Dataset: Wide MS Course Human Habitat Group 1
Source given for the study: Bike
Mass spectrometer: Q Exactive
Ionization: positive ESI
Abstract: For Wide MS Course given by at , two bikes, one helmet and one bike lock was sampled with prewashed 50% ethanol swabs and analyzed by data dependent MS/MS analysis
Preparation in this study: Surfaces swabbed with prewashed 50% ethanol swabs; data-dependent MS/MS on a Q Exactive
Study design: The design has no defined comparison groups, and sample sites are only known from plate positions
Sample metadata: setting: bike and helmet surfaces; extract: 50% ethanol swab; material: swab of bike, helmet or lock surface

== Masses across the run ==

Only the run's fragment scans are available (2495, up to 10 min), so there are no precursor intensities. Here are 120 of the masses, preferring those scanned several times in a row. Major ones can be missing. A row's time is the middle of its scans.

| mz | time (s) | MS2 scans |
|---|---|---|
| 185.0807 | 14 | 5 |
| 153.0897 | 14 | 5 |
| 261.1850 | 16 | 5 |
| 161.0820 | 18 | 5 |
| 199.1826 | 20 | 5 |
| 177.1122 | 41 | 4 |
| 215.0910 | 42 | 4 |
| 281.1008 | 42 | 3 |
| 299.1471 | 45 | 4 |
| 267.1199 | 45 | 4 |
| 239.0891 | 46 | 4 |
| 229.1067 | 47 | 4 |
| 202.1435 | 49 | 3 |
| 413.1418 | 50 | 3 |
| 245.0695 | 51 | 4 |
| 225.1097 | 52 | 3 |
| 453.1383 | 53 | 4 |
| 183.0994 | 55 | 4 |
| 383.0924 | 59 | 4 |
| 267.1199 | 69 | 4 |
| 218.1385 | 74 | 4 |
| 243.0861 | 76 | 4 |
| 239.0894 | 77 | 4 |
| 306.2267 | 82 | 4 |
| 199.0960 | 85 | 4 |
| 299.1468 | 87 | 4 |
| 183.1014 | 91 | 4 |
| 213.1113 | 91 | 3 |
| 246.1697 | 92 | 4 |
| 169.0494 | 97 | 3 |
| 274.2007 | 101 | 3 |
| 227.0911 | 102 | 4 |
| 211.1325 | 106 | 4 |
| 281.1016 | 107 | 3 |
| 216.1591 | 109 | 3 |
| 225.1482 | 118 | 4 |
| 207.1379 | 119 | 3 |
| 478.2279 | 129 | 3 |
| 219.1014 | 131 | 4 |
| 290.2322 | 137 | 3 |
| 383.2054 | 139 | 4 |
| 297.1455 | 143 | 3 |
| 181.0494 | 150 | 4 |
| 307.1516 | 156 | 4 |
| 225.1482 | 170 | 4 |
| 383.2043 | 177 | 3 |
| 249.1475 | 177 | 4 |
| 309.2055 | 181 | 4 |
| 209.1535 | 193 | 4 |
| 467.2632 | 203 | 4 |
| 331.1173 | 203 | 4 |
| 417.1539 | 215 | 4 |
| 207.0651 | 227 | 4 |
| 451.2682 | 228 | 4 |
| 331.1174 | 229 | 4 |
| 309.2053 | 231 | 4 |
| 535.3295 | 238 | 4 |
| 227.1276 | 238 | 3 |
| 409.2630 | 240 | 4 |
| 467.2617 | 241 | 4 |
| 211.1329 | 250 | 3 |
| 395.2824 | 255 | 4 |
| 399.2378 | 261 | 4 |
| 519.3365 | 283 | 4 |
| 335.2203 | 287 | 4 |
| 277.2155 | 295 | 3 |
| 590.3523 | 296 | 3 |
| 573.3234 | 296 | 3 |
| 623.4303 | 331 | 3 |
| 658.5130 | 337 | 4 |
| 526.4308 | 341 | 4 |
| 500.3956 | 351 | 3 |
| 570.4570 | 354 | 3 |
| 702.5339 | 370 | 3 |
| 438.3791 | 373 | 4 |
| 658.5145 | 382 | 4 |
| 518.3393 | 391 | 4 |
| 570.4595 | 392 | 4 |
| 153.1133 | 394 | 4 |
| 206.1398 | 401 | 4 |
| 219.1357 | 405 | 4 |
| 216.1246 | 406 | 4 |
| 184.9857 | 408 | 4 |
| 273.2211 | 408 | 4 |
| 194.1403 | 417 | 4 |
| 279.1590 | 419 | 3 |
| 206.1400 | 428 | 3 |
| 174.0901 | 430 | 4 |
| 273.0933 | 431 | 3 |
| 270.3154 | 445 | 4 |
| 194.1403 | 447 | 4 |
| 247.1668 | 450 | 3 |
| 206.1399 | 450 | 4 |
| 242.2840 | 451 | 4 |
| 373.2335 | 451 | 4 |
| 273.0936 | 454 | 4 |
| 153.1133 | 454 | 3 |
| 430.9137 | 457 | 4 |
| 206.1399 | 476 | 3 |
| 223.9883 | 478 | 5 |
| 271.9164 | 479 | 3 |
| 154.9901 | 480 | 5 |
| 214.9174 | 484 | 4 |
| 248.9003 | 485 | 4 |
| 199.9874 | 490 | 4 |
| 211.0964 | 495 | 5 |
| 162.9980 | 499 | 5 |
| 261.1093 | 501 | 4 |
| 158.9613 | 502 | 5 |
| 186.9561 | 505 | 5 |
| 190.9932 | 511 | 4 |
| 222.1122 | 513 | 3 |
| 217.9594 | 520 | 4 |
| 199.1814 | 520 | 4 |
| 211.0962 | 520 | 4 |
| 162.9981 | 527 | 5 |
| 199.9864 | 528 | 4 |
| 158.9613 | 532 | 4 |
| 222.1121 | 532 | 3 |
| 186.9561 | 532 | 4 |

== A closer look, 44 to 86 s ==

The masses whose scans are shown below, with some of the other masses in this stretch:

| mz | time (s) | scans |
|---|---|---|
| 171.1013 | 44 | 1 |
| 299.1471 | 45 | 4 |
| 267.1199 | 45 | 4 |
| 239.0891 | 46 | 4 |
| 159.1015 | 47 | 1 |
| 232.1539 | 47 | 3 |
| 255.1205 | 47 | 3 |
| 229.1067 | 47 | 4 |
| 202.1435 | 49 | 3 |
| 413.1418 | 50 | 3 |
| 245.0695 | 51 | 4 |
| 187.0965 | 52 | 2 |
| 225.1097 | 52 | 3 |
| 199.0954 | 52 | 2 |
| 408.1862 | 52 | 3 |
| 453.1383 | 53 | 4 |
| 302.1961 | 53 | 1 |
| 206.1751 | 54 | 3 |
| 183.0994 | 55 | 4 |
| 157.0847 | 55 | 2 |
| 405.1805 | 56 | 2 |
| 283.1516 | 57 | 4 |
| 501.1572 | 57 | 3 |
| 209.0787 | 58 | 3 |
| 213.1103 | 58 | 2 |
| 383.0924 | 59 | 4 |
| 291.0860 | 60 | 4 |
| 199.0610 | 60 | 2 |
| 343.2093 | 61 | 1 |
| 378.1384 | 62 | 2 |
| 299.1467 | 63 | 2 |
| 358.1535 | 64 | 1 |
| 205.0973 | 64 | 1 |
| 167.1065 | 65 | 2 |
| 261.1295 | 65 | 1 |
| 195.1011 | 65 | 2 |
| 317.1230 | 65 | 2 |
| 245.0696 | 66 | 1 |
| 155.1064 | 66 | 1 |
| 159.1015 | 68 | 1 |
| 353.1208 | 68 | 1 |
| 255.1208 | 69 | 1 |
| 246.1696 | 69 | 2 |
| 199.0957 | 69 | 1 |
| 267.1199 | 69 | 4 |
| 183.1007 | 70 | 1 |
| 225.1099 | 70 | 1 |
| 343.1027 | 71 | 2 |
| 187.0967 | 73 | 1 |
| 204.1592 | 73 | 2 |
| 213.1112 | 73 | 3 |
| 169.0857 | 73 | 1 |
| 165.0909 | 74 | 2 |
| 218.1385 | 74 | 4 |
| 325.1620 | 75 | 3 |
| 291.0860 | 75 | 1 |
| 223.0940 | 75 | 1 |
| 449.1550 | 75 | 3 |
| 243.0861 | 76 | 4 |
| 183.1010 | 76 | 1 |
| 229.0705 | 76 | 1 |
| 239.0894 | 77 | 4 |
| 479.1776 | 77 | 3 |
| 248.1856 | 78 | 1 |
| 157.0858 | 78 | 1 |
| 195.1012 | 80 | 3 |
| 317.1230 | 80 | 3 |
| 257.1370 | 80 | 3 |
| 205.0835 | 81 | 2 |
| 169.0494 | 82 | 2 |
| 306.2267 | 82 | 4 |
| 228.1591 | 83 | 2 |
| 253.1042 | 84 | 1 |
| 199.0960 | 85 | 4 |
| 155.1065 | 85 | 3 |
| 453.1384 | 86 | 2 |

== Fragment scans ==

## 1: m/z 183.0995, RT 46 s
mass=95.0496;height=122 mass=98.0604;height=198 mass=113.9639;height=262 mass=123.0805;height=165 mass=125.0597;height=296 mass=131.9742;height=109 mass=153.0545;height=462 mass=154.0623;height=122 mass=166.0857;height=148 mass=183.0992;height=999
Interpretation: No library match. No formula scored well. By mass alone: 153.0545 C8H9O3+, 125.0597 C7H9O2+.

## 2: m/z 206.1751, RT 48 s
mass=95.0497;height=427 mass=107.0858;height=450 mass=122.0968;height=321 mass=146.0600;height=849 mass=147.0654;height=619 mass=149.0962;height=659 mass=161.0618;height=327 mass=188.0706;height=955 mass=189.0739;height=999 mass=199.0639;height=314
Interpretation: Best ion formula, uncertain: C10H24NO3+. Some main peaks are unassigned, so the spectrum may be mixed.

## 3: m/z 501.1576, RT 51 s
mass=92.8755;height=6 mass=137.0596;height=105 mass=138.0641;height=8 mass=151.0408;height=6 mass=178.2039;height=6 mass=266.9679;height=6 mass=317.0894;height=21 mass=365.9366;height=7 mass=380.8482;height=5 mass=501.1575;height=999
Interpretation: Likely formula C20H30O13 ([M+Na]+, ion C20H30NaO13+). (p = 0.92). Class: Organooxygen compounds. This scan alone may not settle the call.
Peak formulas, by exact mass:
501.1575 = C20H30NaO13+ precursor
137.0596 = C8H9O2+

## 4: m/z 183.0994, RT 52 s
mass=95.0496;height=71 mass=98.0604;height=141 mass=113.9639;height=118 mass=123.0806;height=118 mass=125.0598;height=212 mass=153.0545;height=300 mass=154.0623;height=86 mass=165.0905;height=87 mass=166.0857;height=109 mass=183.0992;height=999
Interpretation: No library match. No formula scored well. By mass alone: 125.0598 C7H9O2+.

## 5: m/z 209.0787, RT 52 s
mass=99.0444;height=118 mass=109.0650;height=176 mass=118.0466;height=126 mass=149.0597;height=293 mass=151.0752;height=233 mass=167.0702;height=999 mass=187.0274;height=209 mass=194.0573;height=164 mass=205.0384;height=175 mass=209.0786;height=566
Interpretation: Best ion formula, uncertain: C9H14NaO4+. Another ion of the same compound would help confirm this. (p = 0.62).
Peak formulas, by exact mass:
209.0786 = C9H14NaO4+ precursor
167.0702 = C9H11O3+
151.0752 = C9H11O2+
149.0597 = C9H9O2+
109.0650 = C7H9O+ (C2H5NaO3 lost)
99.0444 = C5H7O2+ (C4H7NaO2 lost)

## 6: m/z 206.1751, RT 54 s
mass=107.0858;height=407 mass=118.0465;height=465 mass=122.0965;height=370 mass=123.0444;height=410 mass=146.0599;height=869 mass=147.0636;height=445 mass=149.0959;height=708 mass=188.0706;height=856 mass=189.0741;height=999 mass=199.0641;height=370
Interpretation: Best ion formula, uncertain: C10H24NO3+. Some main peaks are unassigned, so the spectrum may be mixed.

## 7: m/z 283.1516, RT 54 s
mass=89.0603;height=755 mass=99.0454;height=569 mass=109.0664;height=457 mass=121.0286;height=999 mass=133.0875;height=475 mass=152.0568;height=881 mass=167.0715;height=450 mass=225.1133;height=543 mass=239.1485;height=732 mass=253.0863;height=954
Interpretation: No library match. No formula scored well. By mass alone: 89.0603 C4H9O2+.

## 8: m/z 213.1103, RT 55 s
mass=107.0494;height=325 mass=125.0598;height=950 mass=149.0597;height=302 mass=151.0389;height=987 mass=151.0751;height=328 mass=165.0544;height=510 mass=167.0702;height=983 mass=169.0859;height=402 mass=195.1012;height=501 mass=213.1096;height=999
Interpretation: Best ion formula, uncertain: C9H18NaO4+. This spectrum alone may not be enough to confirm it.

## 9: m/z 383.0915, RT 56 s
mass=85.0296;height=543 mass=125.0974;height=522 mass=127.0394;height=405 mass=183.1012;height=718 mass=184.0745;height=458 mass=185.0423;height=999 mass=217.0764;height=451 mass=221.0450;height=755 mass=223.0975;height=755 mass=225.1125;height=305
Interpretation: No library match. No formula scored well. By mass alone: 127.0394 C6H7O3+.

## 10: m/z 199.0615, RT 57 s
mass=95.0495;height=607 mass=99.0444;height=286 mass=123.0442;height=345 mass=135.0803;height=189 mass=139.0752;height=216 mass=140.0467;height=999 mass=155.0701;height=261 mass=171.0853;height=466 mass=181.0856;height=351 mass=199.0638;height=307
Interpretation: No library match. No formula scored well. By mass alone: 155.0701 C8H11O3+, 123.0442 C7H7O2+, 99.0444 C5H7O2+, 95.0495 C6H7O+.

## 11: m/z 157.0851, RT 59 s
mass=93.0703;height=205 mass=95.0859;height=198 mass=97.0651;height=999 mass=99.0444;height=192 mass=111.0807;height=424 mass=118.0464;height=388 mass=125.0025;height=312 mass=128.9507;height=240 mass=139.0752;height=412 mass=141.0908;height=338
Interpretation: Likely formula C8H12O3 ([M+H]+, ion C8H13O3+). (p = 0.86).
Peak formulas, by exact mass:
139.0752 = C8H11O2+ (H2O lost)
111.0807 = C7H11O+ (CH2O2 lost)
99.0444 = C5H7O2+ (C3H6O lost)
97.0651 = C6H9O+ (C2H4O2 lost)
95.0859 = C7H11+ (CH2O3 lost)
93.0703 = C7H9+ (CH2O2 + H2O lost)

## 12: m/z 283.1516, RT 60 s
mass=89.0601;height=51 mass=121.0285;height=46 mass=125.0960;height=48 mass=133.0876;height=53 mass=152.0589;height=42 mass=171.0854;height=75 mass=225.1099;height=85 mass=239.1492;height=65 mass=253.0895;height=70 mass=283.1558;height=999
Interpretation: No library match. No formula scored well. By mass alone: 89.0601 C4H9O2+.

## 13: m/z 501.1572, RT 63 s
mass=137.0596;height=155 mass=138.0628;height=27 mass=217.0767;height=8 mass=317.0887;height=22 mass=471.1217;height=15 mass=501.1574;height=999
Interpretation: Tentatively Kelampayoside A, COc1cc(OC2OC(COC3OCC(O)(CO)C3O)C(O)C(O)C2O)cc(OC)c1OC or a related isomer (C20H30O13, [M+Na]+). This scan alone may not settle the call. (p = 0.57).
Possible structures for C20H30O13 [M+Na]+ (probability):
9% Kelampayoside A, COc1cc(OC2OC(COC3OCC(O)(CO)C3O)C(O)C(O)C2O)cc(OC)c1OC
5% COc1cc(OC2OC(COC3OCC(O)C(O)C3O)C(O)C(O)C2O)cc(OC)c1OC
86% something else
Peak formulas, by exact mass:
501.1574 = C20H30NaO13+ precursor
137.0596 = C8H9O2+

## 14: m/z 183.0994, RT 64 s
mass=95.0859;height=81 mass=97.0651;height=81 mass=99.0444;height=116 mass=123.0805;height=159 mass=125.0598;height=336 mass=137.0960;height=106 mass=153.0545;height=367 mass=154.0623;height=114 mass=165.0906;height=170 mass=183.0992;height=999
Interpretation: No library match. No formula scored well. By mass alone: 125.0598 C7H9O2+.

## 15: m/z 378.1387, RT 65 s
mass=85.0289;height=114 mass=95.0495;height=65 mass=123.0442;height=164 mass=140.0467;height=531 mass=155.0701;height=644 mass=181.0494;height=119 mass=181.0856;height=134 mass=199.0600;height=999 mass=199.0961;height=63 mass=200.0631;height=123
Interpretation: [M+NH4]+ of C15H20O10: Glucosyringic acid, COc1cc(C(=O)O)cc(OC)c1OC1OC(CO)C(O)C(O)C1O, or an isomer much like it. (p = 0.94).
Possible structures for C15H20O10 [M+NH4]+ (probability):
40% Glucosyringic acid, COc1cc(C(=O)O)cc(OC)c1OC1OC(CO)C(O)C(O)C1O
12% Benzoic acid + 1O, 2MeO, O-Hex, COc1cc(C(=O)OC2OC(CO)C(O)C(O)C2O)cc(OC)c1O
48% something else
Peak formulas, by exact mass:
199.0961 = C10H15O4+ (C5H9NO6 lost)
199.0600 = C9H11O5+ (C6H13NO5 lost)
181.0856 = C10H13O3+ (C5H11NO7 lost)
181.0494 = C9H9O4+ (C6H15NO6 lost)
155.0701 = C8H11O3+
140.0467 = C7H8O3+•
123.0442 = C7H7O2+
95.0495 = C6H7O+
85.0289 = C4H5O2+

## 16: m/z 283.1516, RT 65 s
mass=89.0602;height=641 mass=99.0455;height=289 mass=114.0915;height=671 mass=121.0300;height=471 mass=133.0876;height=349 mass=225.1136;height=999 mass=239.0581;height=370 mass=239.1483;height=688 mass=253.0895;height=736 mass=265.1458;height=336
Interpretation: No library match. No formula scored well. By mass alone: 114.0915 C6H12NO+, 89.0602 C4H9O2+.

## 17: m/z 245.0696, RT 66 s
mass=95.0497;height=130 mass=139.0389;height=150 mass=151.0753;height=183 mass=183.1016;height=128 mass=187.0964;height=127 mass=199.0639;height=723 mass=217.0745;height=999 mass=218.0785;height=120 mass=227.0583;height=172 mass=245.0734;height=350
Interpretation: Likely metal adduct ion. This scan alone may not settle the call. (p = 0.83)

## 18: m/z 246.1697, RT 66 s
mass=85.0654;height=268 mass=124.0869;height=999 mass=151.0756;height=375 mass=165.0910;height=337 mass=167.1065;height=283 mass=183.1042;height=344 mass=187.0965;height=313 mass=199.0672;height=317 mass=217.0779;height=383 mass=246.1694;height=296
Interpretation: Best ion formula, uncertain: C12H24NO4+.

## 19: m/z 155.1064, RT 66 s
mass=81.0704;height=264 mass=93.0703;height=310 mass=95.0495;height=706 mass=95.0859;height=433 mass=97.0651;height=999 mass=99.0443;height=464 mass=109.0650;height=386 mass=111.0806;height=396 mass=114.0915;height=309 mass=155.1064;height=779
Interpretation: Likely formula C9H14O2 ([M+H]+, ion C9H15O2+). (p = 0.84).
Peak formulas, by exact mass:
155.1064 = C9H15O2+ precursor
111.0806 = C7H11O+ (C2H4O lost)
109.0650 = C7H9O+ (C2H6O lost)
99.0443 = C5H7O2+ (C4H8 lost)
97.0651 = C6H9O+ (C3H6O lost)
95.0859 = C7H11+ (C2H4O2 lost)
95.0495 = C6H7O+ (C3H8O lost)
93.0703 = C7H9+ (C2H6O2 lost)
81.0704 = C6H9+ (C3H6O2 lost)

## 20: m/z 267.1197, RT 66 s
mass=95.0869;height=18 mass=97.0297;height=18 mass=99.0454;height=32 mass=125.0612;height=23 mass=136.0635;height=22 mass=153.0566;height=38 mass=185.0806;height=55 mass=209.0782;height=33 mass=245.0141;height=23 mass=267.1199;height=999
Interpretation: Best ion formula, uncertain: C12H20NaO5+. This scan alone may not settle the call.

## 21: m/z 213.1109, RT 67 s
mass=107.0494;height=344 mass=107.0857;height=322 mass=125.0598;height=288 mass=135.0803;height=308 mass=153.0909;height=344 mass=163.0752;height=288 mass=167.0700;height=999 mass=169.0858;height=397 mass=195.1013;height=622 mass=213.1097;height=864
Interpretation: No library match. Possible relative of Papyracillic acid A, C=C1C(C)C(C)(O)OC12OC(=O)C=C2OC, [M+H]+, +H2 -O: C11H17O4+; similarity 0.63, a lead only. No formula scored well. Losses from the precursor: H2O to 195.1013, C2H6O to 167.0700. By mass alone: 125.0598 C7H9O2+, 107.0857 C8H11+, 107.0494 C7H7O+.

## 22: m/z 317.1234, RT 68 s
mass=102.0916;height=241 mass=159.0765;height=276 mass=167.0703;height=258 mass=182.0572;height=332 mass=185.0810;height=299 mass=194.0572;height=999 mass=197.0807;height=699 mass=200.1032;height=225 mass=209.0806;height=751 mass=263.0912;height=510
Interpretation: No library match. No formula scored well. Losses from the precursor: 3 H2O to 263.0912, C5H8O4 to 185.0810. By mass alone: 159.0765 C6H11N2O3+, 102.0916 C5H12NO+.

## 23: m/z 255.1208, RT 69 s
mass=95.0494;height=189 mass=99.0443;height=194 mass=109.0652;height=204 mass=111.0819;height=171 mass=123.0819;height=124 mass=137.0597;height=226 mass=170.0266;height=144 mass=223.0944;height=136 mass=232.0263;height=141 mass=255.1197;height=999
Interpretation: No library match. No formula scored well. Losses from the precursor: CH4O to 223.0944. By mass alone: 99.0443 C5H7O2+.

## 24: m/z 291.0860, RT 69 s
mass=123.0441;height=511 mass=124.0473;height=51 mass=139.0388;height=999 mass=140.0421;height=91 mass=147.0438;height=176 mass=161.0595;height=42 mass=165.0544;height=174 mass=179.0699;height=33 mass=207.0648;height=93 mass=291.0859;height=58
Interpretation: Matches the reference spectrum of epicatechin. Formula C15H14O6, ion [M+H]+, structure Oc1cc(O)c2c(c1)OC(c1ccc(O)c(O)c1)C(O)C2. Alternative with the same formula: 3`,4,4`,5,7-Pentahydroxyflavan (Oc1cc(O)c2c(c1)OC(c1ccc(O)c(O)c1)CC2O).
Peak formulas, by exact mass:
291.0859 = C15H15O6+ precursor
207.0648 = C11H11O4+ (C4H4O2 lost)
179.0699 = C10H11O3+ (C5H4O3 lost)
165.0544 = C9H9O3+ (C6H6O3 lost)
161.0595 = C10H9O2+ (C5H6O4 lost)
147.0438 = C9H7O2+ (C6H8O4 lost)
139.0388 = C7H7O3+ (C8H8O3 lost)
123.0441 = C7H7O2+ (C8H8O4 lost)

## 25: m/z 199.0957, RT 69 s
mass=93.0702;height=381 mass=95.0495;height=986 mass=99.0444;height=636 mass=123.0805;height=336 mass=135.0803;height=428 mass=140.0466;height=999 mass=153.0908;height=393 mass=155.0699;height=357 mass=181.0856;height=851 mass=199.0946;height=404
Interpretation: Ion formula C10H15O4+; adduct and structure open. (p = 1.00).
Peak formulas, by exact mass:
199.0946 = C10H15O4+ precursor
181.0856 = C10H13O3+ (H2O lost)
155.0699 = C8H11O3+ (C2H4O lost)
140.0466 = C7H8O3+•
99.0444 = C5H7O2+ (C5H8O2 lost)
95.0495 = C6H7O+ (C4H8O3 lost)
93.0702 = C7H9+ (C3H6O4 lost)

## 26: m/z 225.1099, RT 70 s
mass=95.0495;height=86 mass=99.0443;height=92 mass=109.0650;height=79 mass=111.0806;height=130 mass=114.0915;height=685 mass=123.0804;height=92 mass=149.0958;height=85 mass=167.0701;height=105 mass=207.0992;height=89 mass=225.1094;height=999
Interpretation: Best ion formula, uncertain: C10H18NaO4+.

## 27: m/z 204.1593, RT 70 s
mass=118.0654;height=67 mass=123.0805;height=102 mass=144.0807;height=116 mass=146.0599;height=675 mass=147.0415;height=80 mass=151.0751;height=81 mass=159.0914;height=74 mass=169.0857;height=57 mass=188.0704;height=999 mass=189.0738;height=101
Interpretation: Best ion formula, uncertain: C10H22NO3+. This scan alone may not settle the call. Some main peaks are unassigned, so the spectrum may be mixed.

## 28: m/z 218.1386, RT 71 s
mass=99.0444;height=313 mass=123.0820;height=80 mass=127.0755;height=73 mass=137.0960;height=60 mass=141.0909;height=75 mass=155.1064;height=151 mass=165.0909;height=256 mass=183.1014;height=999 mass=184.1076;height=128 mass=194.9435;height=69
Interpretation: Likely formula C10H16O4 ([M+NH4]+, ion C10H20NO4+). (p = 0.99).
Possible structures for C10H16O4 [M+NH4]+ (probability):
18% 6,9-dioxo-decanoic acid, CC(=O)CCC(=O)CCCCC(=O)O
82% something else
Peak formulas, by exact mass:
183.1014 = C10H15O3+ (H2O + NH3 lost)
165.0909 = C10H13O2+ (2 H2O + NH3 lost)
155.1064 = C9H15O2+ (CH5NO2 lost)
141.0909 = C8H13O2+ (C2H7NO2 lost)
137.0960 = C9H13O+
127.0755 = C7H11O2+ (C3H9NO2 lost)
99.0444 = C5H7O2+ (C5H13NO2 lost)

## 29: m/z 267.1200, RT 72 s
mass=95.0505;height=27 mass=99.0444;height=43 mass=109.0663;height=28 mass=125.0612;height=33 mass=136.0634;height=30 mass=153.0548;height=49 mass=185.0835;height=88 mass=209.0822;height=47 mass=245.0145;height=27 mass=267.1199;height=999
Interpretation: Best ion formula, uncertain: C12H20NaO5+. Another ion of the same compound would help confirm this.

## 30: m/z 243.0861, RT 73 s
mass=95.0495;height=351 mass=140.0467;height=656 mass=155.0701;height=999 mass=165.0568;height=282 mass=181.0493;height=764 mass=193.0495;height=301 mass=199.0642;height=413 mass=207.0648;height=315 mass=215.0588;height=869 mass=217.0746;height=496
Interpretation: [M+H]+ of C11H14O6; best candidate, uncertain: 2,3-dihydroxy-1-(4-hydroxy-3,5-dimethoxyphenyl)propan-1-one, COc1cc(C(=O)C(O)CO)cc(OC)c1O. (p = 0.56).
Possible structures for C11H14O6 [M+H]+ (probability):
56% 2,3-dihydroxy-1-(4-hydroxy-3,5-dimethoxyphenyl)propan-1-one, COc1cc(C(=O)C(O)CO)cc(OC)c1O
4% methyl 2-hydroxy-2-(4-hydroxy-3,5-dimethoxyphenyl)acetate, COC(=O)C(O)c1cc(OC)c(O)c(OC)c1
3% syringylglycerol, COc1cc(C(=O)OCCO)cc(OC)c1O
37% something else
Peak formulas, by exact mass:
207.0648 = C11H11O4+ (2 H2O lost)
193.0495 = C10H9O4+
181.0493 = C9H9O4+ (C2H6O2 lost)
155.0701 = C8H11O3+ (C3H4O3 lost)
140.0467 = C7H8O3+•
95.0495 = C6H7O+ (C5H8O5 lost)

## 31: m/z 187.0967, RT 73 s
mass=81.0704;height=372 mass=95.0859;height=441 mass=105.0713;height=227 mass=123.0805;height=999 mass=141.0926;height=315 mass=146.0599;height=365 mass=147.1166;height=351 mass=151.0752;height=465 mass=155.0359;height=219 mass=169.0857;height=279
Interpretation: Best ion formula, uncertain: C9H15O4+. This scan alone may not settle the call. (p = 0.85).
Possible structures for C9H14O4 [M+H]+ (probability):
10% 5-(2-Methylpropyl)tetrahydro-2-oxo-3-furancarboxylic acid, CC(C)CC1CC(C(=O)O)C(=O)O1
3% CC1CC2OC(C)(O)CC2C(=O)O1
87% something else
Peak formulas, by exact mass:
169.0857 = C9H13O3+ (H2O lost)
151.0752 = C9H11O2+ (2 H2O lost)
95.0859 = C7H11+ (C2H4O4 lost)
81.0704 = C6H9+ (C3H6O4 lost)

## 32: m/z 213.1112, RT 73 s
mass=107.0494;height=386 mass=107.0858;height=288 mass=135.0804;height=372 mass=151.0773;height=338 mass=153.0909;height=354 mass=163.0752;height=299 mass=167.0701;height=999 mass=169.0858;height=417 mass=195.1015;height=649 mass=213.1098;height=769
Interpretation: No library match. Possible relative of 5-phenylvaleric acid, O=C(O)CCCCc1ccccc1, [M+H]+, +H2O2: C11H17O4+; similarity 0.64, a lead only. Tentative formulas, best first: C11H17O4+ 0.81. Under C11H17O4+: fragment formulas: 195.1015 C11H15O3+, 169.0858 C9H13O3+, 167.0701 C9H11O3+, 163.0752 C10H11O2+, 107.0858 C8H11+, 107.0494 C7H7O+. Losses from the precursor: H2O to 195.1015, C2H6O to 167.0701.

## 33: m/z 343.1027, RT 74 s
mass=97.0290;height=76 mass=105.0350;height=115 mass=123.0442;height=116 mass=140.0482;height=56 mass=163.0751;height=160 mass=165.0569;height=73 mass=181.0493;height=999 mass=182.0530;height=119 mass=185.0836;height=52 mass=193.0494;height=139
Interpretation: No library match. No formula scored well. Losses from the precursor: C6H10O5 to 181.0493. By mass alone: 123.0442 C7H7O2+.

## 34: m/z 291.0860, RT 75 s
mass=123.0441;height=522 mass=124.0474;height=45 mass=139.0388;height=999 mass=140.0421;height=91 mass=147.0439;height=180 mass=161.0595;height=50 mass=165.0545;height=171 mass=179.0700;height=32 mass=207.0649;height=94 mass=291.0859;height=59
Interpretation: Level 2: epicatechin | C15H14O6 | [M+H]+ | Oc1cc(O)c2c(c1)OC(c1ccc(O)c(O)c1)C(O)C2 Ambiguous: 3`,4,4`,5,7-Pentahydroxyflavan (Oc1cc(O)c2c(c1)OC(c1ccc(O)c(O)c1)CC2O) fits too.
Peak formulas, by exact mass:
291.0859 = C15H15O6+ precursor
207.0649 = C11H11O4+ (C4H4O2 lost)
179.0700 = C10H11O3+ (C5H4O3 lost)
165.0545 = C9H9O3+ (C6H6O3 lost)
161.0595 = C10H9O2+ (C5H6O4 lost)
147.0439 = C9H7O2+ (C6H8O4 lost)
139.0388 = C7H7O3+ (C8H8O3 lost)
123.0441 = C7H7O2+ (C8H8O4 lost)

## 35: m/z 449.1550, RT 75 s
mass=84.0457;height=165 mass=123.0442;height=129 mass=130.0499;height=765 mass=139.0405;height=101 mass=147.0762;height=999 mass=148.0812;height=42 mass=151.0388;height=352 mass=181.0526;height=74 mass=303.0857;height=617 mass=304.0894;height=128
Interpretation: Likely formula C21H24N2O9 ([M+H]+, ion C21H25N2O9+). (p = 0.88).
Possible structures for C21H24N2O9 [M+H]+ (probability):
15% NC(=O)CCC(NCc1c(O)cc(O)c2c1OC(c1ccc(O)c(O)c1)C(O)C2)C(=O)O (in silico)
85% something else
Peak formulas, by exact mass:
303.0857 = C16H15O6+ (C5H10N2O3 lost)
151.0388 = C8H7O3+
147.0762 = C5H11N2O3+
130.0499 = C5H8NO3+
123.0442 = C7H7O2+

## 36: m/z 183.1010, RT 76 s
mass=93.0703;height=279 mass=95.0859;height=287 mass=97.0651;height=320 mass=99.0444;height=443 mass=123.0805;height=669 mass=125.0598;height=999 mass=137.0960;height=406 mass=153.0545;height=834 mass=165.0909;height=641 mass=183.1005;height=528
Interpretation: Elutes with scan 28, and the two masses fit one molecule, C10H16O4, as [M+NH4]+ there and [M+H-H2O]+ here. That would make the ion C10H15O3+.
Peak formulas, by exact mass:
183.1005 = C10H15O3+ precursor
165.0909 = C10H13O2+ (H2O lost)
153.0545 = C8H9O3+ (C2H6 lost)
137.0960 = C9H13O+ (CH2O2 lost)
125.0598 = C7H9O2+ (C3H6O lost)
99.0444 = C5H7O2+ (C5H8O lost)
97.0651 = C6H9O+ (C4H6O2 lost)
95.0859 = C7H11+ (C3H4O3 lost)
93.0703 = C7H9+ (C3H6O3 lost)

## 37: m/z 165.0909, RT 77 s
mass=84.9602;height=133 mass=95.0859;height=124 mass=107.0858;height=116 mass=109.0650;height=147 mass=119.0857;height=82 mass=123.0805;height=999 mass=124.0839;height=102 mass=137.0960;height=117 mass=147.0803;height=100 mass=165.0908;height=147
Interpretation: Appears at about the same time as scan 28, and the two masses fit one molecule, C10H16O4, as [M+NH4]+ there and [M+H-2H2O]+ here. So this ion is probably C10H13O2+.
Peak formulas, by exact mass:
165.0908 = C10H13O2+ precursor
147.0803 = C10H11O+ (H2O lost)
137.0960 = C9H13O+ (CO lost)
119.0857 = C9H11+ (CH2O2 lost)
109.0650 = C7H9O+ (C3H4O lost)
107.0858 = C8H11+ (C2H2O2 lost)
95.0859 = C7H11+ (C3H2O2 lost)

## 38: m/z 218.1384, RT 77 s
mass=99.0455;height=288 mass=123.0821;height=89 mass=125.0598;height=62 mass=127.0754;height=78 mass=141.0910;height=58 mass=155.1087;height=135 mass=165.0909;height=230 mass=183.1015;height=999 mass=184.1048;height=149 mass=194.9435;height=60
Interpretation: Likely formula C10H16O4 ([M+NH4]+, ion C10H20NO4+). (p = 0.99).
Possible structures for C10H16O4 [M+NH4]+ (probability):
18% 6,9-dioxo-decanoic acid, CC(=O)CCC(=O)CCCCC(=O)O
82% something else
Peak formulas, by exact mass:
183.1015 = C10H15O3+ (H2O + NH3 lost)
165.0909 = C10H13O2+ (2 H2O + NH3 lost)
141.0910 = C8H13O2+ (C2H7NO2 lost)
127.0754 = C7H11O2+ (C3H9NO2 lost)
125.0598 = C7H9O2+

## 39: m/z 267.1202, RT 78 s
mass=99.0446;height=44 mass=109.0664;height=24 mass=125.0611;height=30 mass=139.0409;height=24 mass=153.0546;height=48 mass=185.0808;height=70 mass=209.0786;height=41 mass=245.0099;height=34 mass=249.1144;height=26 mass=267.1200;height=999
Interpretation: Best ion formula, uncertain: C12H20NaO5+. Another ion of the same compound would help confirm this.

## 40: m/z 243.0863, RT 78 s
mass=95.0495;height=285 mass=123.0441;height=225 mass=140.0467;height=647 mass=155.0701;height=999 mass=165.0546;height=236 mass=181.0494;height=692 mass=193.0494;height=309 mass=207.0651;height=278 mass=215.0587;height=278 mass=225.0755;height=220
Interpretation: Likely formula C11H14O6 ([M+H]+, ion C11H15O6+). (p = 0.96).
Possible structures for C11H14O6 [M+H]+ (probability):
48% 2,3-dihydroxy-1-(4-hydroxy-3,5-dimethoxyphenyl)propan-1-one, COc1cc(C(=O)C(O)CO)cc(OC)c1O
4% methyl 2-hydroxy-2-(4-hydroxy-3,5-dimethoxyphenyl)acetate, COC(=O)C(O)c1cc(OC)c(O)c(OC)c1
48% something else
Peak formulas, by exact mass:
225.0755 = C11H13O5+ (H2O lost)
207.0651 = C11H11O4+ (2 H2O lost)
193.0494 = C10H9O4+
181.0494 = C9H9O4+ (C2H6O2 lost)
165.0546 = C9H9O3+ (C2H6O3 lost)
155.0701 = C8H11O3+ (C3H4O3 lost)
140.0467 = C7H8O3+•
123.0441 = C7H7O2+ (C4H8O4 lost)
95.0495 = C6H7O+ (C5H8O5 lost)

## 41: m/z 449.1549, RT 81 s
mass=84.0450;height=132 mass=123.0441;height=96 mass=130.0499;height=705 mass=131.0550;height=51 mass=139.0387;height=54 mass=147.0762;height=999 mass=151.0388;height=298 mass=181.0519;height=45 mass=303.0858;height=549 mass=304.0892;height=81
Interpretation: Likely formula C21H24N2O9 ([M+H]+, ion C21H25N2O9+). (p = 0.88).
Possible structures for C21H24N2O9 [M+H]+ (probability):
15% NC(=O)CCC(NCc1c(O)cc(O)c2c1OC(c1ccc(O)c(O)c1)C(O)C2)C(=O)O (in silico)
85% something else
Peak formulas, by exact mass:
303.0858 = C16H15O6+ (C5H10N2O3 lost)
151.0388 = C8H7O3+
147.0762 = C5H11N2O3+
139.0387 = C7H7O3+
130.0499 = C5H8NO3+
123.0441 = C7H7O2+
84.0450 = C4H6NO+

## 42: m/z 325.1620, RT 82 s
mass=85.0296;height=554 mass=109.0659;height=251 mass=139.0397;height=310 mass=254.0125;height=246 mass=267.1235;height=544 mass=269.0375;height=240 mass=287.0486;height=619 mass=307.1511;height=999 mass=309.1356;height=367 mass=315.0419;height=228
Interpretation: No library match. No formula scored well. Losses from the precursor: H2O to 307.1511.

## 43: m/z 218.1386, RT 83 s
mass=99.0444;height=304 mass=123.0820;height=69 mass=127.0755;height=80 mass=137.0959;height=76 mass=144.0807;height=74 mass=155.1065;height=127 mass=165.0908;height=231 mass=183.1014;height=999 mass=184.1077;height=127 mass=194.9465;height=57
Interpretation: Likely formula C10H16O4 ([M+NH4]+, ion C10H20NO4+). (p = 0.99).
Possible structures for C10H16O4 [M+NH4]+ (probability):
18% 6,9-dioxo-decanoic acid, CC(=O)CCC(=O)CCCCC(=O)O
82% something else
Peak formulas, by exact mass:
183.1014 = C10H15O3+ (H2O + NH3 lost)
165.0908 = C10H13O2+ (2 H2O + NH3 lost)
155.1065 = C9H15O2+ (CH5NO2 lost)
137.0959 = C9H13O+
127.0755 = C7H11O2+ (C3H9NO2 lost)
99.0444 = C5H7O2+ (C5H13NO2 lost)

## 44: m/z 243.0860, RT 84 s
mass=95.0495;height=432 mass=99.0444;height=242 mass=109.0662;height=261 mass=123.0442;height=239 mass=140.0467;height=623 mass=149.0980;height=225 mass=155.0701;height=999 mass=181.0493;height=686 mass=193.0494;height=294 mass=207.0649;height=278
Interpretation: [M+H]+ of C11H14O6; best candidate, uncertain: 2,3-dihydroxy-1-(4-hydroxy-3,5-dimethoxyphenyl)propan-1-one, COc1cc(C(=O)C(O)CO)cc(OC)c1O. (p = 0.60).
Possible structures for C11H14O6 [M+H]+ (probability):
60% 2,3-dihydroxy-1-(4-hydroxy-3,5-dimethoxyphenyl)propan-1-one, COc1cc(C(=O)C(O)CO)cc(OC)c1O
3% methyl 2-hydroxy-2-(4-hydroxy-3,5-dimethoxyphenyl)acetate, COC(=O)C(O)c1cc(OC)c(O)c(OC)c1
37% something else
Peak formulas, by exact mass:
207.0649 = C11H11O4+ (2 H2O lost)
193.0494 = C10H9O4+
181.0493 = C9H9O4+ (C2H6O2 lost)
155.0701 = C8H11O3+ (C3H4O3 lost)
140.0467 = C7H8O3+•
123.0442 = C7H7O2+ (C4H8O4 lost)
99.0444 = C5H7O2+ (C6H8O4 lost)
95.0495 = C6H7O+ (C5H8O5 lost)

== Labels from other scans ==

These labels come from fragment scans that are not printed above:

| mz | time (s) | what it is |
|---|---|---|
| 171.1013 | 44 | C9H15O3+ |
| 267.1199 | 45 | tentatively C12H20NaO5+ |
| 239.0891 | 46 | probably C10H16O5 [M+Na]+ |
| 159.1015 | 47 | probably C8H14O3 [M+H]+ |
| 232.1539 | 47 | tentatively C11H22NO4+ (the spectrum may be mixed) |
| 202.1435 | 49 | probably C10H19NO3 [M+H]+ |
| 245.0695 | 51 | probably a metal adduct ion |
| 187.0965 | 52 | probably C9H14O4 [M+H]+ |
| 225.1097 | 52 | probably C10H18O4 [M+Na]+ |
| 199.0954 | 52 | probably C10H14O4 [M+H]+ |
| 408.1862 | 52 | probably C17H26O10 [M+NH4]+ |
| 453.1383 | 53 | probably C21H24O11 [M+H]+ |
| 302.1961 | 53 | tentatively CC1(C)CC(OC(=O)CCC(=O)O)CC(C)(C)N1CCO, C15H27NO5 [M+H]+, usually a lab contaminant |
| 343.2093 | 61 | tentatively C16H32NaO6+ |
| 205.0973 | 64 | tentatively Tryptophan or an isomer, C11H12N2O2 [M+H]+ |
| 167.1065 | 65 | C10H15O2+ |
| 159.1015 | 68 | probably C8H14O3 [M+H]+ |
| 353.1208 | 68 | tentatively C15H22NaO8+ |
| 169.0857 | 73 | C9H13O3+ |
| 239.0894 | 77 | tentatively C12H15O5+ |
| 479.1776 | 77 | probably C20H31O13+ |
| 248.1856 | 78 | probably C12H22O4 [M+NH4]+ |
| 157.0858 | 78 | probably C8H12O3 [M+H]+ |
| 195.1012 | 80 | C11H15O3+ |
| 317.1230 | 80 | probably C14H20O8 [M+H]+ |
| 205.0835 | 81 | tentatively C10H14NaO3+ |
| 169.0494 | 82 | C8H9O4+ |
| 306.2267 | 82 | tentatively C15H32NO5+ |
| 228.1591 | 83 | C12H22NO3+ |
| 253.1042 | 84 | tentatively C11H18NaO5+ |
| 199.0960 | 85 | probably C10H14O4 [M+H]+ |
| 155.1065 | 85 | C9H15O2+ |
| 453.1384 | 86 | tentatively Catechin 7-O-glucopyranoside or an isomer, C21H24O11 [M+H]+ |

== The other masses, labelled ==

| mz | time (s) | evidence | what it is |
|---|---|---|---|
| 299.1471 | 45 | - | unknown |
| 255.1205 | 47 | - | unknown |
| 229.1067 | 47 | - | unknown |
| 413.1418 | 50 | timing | probably [M+Na]+ of the molecule that gives 408.1862 (C17H26O10) |
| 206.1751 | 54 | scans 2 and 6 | tentatively C10H24NO3+ (the spectrum may be mixed) |
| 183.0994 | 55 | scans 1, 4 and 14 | unknown |
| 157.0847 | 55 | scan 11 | probably C8H12O3 [M+H]+ |
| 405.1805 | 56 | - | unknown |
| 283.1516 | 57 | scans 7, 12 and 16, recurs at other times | unknown (perhaps background, or a peak's tail) |
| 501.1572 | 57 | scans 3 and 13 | tentatively Kelampayoside A or an isomer, C20H30O13 [M+Na]+ |
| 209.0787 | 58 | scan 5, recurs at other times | tentatively C9H14NaO4+ (perhaps background, or a peak's tail) |
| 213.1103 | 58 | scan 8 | tentatively C9H18NaO4+ |
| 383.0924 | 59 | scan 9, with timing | probably [M+Na]+ of the molecule that gives 378.1384 (Glucosyringic acid or an isomer) |
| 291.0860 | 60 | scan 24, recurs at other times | putatively epicatechin or an isomer, C15H14O6 [M+H]+ (perhaps background, or a peak's tail) |
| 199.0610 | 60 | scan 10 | unknown |
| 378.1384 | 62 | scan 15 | Glucosyringic acid or an isomer, C15H20O10 [M+NH4]+ |
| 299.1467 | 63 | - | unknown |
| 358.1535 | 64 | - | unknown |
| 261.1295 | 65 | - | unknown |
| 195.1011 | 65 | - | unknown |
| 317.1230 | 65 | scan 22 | unknown |
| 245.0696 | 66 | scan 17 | probably a metal adduct ion |
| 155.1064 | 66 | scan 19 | probably C9H14O2 [M+H]+ |
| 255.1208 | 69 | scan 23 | unknown |
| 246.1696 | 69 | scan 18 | tentatively C12H24NO4+ |
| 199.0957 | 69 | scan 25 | C10H15O4+ |
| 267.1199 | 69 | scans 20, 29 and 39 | tentatively C12H20NaO5+ |
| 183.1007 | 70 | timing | probably [M+H-H2O]+ of the molecule that gives 218.1385 (C10H16O4) |
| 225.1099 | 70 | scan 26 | tentatively C10H18NaO4+ |
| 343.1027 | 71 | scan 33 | unknown |
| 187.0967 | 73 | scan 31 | tentatively C9H15O4+ |
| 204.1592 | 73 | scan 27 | tentatively C10H22NO3+ (the spectrum may be mixed) |
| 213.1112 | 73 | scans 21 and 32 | unknown |
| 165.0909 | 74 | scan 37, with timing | probably [M+H-2H2O]+ of the molecule that gives 218.1385 (C10H16O4) |
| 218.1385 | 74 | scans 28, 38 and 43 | probably C10H16O4 [M+NH4]+ |
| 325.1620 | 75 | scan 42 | unknown |
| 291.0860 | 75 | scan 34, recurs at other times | putatively epicatechin or an isomer, C15H14O6 [M+H]+ (perhaps background, or a peak's tail) |
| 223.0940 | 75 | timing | probably [M+Na]+ of the molecule that gives 218.1385 (C10H16O4) |
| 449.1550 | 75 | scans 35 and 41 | probably C21H24N2O9 [M+H]+ |
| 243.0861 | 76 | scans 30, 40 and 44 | tentatively 2,3-dihydroxy-1-(4-hydroxy-3,5-dimethoxyphenyl)propan-1-one, C11H14O6 [M+H]+ |
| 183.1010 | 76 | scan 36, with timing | probably [M+H-H2O]+ of the molecule that gives 218.1385 (C10H16O4) |
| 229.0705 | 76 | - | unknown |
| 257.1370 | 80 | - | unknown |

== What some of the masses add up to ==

- At 52 s, 2 masses probably come from one molecule, C17H26O10: 408.1862 [M+NH4]+ and 413.1418 [M+Na]+.
- At 62 s, 2 masses probably come from one molecule, Glucosyringic acid or an isomer (C15H20O10): 378.1384 [M+NH4]+ and 383.0924 [M+Na]+.
- At 74 s, 5 masses probably come from one molecule, C10H16O4: 218.1385 [M+NH4]+, 223.0940 [M+Na]+, 183.1007 [M+H-H2O]+, 183.1010 [M+H-H2O]+ and 165.0909 [M+H-2H2O]+.